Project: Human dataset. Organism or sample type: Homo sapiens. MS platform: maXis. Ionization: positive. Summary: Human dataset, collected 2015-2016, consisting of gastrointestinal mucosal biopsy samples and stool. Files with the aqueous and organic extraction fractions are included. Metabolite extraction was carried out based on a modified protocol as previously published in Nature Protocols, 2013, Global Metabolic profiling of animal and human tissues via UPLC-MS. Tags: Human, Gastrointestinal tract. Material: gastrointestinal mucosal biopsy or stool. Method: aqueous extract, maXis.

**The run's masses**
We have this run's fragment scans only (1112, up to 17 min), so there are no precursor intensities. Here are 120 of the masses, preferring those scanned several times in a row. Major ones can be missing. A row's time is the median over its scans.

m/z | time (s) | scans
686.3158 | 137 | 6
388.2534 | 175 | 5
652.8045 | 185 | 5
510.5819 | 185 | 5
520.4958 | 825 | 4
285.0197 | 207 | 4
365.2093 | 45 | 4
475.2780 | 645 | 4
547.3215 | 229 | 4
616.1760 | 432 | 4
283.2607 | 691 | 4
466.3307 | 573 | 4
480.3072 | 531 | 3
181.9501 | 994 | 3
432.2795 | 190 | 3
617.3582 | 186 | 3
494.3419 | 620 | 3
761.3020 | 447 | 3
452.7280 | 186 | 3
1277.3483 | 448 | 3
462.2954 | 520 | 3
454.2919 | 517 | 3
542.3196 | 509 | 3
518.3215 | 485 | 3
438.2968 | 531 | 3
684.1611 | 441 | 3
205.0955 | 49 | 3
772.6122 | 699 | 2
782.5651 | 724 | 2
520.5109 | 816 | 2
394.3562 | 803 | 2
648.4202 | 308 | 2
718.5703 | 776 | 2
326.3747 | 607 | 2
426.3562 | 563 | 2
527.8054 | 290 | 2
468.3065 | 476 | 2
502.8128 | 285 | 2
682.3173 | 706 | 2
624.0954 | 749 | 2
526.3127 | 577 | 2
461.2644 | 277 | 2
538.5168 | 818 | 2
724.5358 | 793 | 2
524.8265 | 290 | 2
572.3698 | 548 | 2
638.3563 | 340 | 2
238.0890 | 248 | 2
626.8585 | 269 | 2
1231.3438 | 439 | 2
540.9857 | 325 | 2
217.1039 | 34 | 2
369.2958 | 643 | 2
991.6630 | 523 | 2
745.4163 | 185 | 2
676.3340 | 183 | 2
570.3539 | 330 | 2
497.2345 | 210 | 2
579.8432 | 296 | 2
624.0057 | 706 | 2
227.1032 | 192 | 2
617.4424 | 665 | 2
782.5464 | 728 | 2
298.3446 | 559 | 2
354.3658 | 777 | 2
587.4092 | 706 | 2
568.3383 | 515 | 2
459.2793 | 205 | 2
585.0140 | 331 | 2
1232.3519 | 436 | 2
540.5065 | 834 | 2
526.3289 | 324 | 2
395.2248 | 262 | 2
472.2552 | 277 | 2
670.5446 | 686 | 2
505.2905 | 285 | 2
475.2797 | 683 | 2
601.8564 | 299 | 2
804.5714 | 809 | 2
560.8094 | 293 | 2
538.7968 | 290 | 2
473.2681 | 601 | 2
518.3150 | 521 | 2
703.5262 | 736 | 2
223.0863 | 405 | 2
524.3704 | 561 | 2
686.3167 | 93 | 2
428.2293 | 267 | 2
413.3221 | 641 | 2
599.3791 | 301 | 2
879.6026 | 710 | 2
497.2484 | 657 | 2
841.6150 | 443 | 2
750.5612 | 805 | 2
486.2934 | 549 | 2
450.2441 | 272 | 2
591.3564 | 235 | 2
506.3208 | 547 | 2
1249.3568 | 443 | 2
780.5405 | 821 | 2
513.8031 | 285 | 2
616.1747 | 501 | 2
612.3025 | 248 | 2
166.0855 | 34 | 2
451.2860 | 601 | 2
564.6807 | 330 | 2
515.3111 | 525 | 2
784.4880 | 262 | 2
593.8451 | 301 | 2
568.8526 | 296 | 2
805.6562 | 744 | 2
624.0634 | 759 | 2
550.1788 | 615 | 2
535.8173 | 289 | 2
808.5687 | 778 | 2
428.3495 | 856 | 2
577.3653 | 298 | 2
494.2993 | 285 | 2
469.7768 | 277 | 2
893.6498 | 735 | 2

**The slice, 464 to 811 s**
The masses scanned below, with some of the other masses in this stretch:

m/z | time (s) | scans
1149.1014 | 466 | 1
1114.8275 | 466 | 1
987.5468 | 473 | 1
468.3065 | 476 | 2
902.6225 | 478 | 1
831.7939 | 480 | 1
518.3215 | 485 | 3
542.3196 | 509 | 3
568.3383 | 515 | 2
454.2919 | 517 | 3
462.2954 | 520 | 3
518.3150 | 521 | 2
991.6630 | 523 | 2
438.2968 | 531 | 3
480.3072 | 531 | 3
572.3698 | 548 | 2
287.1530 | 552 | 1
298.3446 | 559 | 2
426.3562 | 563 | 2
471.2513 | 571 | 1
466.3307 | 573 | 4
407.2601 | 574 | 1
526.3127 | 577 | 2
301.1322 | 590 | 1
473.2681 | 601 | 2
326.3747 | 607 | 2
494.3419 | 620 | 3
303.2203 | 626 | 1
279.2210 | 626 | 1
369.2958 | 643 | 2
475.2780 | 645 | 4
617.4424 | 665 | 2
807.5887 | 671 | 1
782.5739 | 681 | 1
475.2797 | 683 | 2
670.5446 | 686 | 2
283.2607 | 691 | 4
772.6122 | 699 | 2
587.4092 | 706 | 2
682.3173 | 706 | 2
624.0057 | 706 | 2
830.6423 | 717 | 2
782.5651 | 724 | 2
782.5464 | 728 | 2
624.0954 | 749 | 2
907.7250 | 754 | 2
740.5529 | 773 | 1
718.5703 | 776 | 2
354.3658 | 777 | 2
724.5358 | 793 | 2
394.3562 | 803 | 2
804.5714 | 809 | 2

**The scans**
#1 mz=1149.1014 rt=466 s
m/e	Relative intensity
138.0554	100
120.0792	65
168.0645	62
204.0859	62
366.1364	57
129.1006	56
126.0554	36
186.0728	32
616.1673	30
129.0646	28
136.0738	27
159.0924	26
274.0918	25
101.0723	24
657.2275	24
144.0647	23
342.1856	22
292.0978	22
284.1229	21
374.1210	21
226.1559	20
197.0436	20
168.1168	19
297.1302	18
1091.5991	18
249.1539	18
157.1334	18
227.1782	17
Low-mass fragments fit 138.0554 C7H8NO2+, 126.0554 C6H8NO2+. No confident formula. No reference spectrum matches.

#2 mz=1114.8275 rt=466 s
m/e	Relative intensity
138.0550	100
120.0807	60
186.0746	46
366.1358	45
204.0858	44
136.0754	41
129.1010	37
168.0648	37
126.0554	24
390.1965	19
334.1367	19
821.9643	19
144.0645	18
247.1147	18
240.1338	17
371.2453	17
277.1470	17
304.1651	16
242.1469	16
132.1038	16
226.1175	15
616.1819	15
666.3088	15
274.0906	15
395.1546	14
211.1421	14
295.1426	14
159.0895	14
Low-mass fragments fit 126.0554 C6H8NO2+, 120.0807 C8H10N+. No confident formula. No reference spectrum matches.

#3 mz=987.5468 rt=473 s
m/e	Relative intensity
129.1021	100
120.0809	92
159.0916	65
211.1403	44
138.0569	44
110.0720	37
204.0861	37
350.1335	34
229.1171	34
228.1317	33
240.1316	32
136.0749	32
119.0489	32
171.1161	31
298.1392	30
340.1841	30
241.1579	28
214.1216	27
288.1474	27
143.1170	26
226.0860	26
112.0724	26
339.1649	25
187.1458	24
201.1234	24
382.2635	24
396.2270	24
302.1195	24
Low-mass fragments fit 171.1161 C13H15+, 120.0809 C8H10N+. No confident formula. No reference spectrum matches.

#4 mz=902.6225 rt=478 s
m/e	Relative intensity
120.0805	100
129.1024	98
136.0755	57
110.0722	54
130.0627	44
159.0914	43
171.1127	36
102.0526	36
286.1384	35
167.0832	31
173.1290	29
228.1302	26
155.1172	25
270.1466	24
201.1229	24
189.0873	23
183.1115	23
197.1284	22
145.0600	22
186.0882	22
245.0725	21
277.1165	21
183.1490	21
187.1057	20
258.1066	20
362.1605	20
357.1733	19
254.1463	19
Low-mass fragments fit 120.0805 C8H10N+. No confident formula. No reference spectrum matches.

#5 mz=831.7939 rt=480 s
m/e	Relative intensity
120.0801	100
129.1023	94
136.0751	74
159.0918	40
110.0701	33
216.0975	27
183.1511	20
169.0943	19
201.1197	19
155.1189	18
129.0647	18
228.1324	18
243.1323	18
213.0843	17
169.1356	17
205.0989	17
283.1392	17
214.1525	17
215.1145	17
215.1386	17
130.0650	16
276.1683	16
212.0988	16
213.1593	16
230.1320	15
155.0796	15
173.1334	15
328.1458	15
Low-mass fragments fit 130.0650 C9H8N+, 120.0801 C8H10N+. No confident formula. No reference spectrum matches.

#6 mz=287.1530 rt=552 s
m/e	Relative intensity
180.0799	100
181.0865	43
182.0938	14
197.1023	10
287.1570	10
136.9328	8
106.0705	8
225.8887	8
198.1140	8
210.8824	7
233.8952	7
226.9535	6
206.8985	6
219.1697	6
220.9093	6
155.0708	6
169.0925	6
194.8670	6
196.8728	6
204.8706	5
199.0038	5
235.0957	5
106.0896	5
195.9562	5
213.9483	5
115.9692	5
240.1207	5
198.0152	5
Ion formula probably C20H19N2+. Confidence 0.57.
Ranked candidates for C20H18N2 [M+H]+: N-(benzhydrylideneamino)-N-methylaniline, CN(N=C(c1ccccc1)c1ccccc1)c1ccccc1 (20%); something else (80%)
Fragment ions: m/z 180.0799 C13H10N+ (C7H9N lost)

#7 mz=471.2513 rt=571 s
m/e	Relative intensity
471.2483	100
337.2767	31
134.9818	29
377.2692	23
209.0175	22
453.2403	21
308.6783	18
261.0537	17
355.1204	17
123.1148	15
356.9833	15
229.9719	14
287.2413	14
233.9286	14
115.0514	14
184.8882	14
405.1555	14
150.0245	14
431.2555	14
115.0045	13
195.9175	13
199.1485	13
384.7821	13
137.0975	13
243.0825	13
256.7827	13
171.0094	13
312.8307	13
Ion formula probably C22H41NaO7P+. The call may need more than this one scan.

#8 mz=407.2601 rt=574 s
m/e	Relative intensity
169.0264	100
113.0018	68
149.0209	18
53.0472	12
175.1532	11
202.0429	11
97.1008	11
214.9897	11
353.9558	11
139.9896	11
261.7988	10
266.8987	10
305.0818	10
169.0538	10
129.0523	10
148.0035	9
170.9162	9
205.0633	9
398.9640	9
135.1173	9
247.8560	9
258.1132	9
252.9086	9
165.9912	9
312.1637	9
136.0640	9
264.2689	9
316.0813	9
Low-mass fragments fit 135.1173 C10H15+, 97.1008 C7H13+. No confident formula. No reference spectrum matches.

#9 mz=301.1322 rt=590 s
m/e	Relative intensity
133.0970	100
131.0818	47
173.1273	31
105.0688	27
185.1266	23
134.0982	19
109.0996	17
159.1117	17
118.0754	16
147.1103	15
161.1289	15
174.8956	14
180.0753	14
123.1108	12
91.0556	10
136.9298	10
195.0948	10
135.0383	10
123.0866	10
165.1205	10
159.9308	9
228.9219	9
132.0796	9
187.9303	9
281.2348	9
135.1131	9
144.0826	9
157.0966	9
Candidate ion formulas, none certain: C12H21N4O3S+, score 0.13. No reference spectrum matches.

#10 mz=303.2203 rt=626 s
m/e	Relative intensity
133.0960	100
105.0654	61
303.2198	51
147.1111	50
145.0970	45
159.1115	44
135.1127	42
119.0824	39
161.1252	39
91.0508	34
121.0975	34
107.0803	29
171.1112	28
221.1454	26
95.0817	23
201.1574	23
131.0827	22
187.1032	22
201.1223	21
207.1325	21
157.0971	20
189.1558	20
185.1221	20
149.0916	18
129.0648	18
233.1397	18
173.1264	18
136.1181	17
No confident formula. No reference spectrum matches.

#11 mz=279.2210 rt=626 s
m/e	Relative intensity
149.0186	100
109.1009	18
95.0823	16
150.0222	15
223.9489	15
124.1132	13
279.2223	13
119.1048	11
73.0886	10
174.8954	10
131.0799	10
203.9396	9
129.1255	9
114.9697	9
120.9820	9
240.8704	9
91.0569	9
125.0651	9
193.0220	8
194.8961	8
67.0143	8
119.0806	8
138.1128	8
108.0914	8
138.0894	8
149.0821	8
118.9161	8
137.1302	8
No confident formula. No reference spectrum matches.

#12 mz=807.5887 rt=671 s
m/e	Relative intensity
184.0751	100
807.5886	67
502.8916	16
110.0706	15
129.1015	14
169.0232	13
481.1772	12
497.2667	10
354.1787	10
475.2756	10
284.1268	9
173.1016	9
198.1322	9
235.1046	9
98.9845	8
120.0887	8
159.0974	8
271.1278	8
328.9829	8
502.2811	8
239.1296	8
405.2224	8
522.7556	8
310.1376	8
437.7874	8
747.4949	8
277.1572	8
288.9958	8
Low-mass fragments fit 173.1016 C6H13N4O2+, 169.0232 C6H5N2O4+. No confident formula. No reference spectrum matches.

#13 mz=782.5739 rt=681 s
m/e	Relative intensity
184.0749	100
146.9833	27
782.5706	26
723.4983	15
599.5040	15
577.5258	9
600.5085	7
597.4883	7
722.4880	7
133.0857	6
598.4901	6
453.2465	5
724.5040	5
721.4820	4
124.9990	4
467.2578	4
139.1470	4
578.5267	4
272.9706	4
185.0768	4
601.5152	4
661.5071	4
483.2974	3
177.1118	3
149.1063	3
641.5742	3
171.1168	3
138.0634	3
Ion formula probably C44H81NO8P+. A better scan would help confirm this. Confidence 0.50.
Fragment ions: m/z 124.9990 C2H6O4P+; m/z 146.9833 C4H4O4P+; m/z 184.0749 C12H10NO+; m/z 467.2578 C25H40O6P+; m/z 577.5258 C34H74O4P+; m/z 598.4901 C35H69NO4P+ (C9H12O4 lost); m/z 723.4983 C41H72O8P+ (C3H9N lost); m/z 782.5706 C44H81NO8P+ precursor

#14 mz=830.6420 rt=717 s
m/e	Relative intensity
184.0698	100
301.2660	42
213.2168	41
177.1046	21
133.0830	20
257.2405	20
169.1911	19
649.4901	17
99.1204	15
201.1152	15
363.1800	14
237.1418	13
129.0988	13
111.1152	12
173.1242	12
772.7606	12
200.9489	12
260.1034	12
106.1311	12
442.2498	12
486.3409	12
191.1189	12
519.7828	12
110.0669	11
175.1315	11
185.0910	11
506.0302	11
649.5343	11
Low-mass fragments fit 111.1152 C8H15+. No confident formula. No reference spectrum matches.

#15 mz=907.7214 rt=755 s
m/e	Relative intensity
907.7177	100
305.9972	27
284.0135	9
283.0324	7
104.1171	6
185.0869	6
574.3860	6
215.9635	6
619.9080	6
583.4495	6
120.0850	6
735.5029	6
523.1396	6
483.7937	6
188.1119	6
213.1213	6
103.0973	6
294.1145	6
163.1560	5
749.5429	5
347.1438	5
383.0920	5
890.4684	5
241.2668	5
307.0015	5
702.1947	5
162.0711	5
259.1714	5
Low-mass fragments fit 163.1560 C6H19N4O+, 104.1171 C4H14N3+, 103.0973 C3H11N4+. No confident formula. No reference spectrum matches.

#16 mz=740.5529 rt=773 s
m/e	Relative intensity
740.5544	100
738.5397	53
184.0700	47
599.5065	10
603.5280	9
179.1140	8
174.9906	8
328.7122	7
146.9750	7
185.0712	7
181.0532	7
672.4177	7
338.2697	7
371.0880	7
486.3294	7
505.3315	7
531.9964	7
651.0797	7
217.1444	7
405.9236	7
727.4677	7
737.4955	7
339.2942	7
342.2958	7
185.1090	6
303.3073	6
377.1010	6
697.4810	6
The ion is C40H80NNaO7P+. This ion alone may not settle the call.

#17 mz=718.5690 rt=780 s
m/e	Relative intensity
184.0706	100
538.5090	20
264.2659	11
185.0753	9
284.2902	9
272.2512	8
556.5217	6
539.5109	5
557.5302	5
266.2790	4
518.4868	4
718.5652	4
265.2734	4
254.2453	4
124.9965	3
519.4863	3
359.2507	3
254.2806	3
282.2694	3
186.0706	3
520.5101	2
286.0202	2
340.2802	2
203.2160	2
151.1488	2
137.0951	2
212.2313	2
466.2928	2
ether phosphatidylcholine; PC O-32:1; C40H80NO7P; [M+H]+.
Fragment ions: m/z 264.2659 C18H34N+; m/z 518.4868 C34H64NO2+; m/z 557.5302 C38H69O2+; m/z 718.5652 C40H81NO7P+ precursor

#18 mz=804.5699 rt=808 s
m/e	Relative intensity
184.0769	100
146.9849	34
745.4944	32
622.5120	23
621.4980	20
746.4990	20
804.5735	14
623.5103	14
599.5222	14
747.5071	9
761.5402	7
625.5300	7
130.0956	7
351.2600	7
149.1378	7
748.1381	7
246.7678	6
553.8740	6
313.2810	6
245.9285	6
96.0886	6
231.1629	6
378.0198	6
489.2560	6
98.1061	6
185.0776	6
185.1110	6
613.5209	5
Mass differences fit C3H9N to 745.4944. Low-mass fragments fit 149.1378 C5H17N4O+. No confident formula. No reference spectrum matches.

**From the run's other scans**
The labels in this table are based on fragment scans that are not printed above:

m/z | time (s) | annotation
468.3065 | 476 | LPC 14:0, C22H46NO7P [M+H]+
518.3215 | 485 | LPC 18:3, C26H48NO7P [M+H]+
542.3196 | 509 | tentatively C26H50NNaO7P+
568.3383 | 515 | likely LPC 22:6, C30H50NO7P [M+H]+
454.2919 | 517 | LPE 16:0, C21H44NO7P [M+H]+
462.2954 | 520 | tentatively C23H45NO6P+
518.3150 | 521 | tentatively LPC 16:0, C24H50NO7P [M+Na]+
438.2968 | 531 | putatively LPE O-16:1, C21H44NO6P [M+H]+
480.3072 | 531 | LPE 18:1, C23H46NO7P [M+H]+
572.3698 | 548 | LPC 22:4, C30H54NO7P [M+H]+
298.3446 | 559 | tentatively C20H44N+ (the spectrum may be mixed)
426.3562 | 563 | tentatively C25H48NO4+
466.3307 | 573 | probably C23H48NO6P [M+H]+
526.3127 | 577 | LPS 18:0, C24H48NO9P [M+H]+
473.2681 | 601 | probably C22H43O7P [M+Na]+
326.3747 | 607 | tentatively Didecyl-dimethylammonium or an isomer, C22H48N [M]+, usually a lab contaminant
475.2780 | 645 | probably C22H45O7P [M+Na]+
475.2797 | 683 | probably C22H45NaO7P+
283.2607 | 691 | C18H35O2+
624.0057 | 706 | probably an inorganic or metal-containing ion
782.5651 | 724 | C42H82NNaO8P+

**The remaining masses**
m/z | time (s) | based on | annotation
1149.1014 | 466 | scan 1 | unknown
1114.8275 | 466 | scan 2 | unknown
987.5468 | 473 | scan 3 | unknown
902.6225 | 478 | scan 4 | unknown
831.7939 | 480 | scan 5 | unknown
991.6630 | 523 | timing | probably [2M+H]+ of the molecule that gives 518.3150 (tentatively LPC 16:0)
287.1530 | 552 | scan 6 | tentatively C20H19N2+
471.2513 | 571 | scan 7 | tentatively C22H41NaO7P+
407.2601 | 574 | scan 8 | unknown
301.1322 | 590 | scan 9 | unknown
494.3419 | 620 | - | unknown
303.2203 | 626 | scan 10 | unknown
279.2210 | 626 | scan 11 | unknown
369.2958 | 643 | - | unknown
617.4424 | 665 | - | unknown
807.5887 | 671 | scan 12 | unknown
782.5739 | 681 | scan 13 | tentatively C44H81NO8P+
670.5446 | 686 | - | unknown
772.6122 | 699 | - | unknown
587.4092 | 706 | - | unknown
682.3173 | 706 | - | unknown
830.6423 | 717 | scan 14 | unknown
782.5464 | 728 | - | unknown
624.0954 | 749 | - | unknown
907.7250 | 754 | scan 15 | unknown
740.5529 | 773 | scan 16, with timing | probably [M+Na]+ of the molecule that gives 718.5703 (PC O-32:1)
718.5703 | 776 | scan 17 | PC O-32:1, C40H80NO7P [M+H]+
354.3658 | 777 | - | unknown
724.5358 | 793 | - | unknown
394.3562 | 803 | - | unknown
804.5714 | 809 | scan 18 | unknown

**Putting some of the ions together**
- At 521 s, 2 masses probably come from one molecule, tentatively LPC 16:0 (C24H50NO7P): 518.3150 [M+Na]+ and 991.6630 [2M+H]+.
- At 776 s, 2 masses probably come from one molecule, PC O-32:1 (C40H80NO7P): 718.5703 [M+H]+ and 740.5529 [M+Na]+.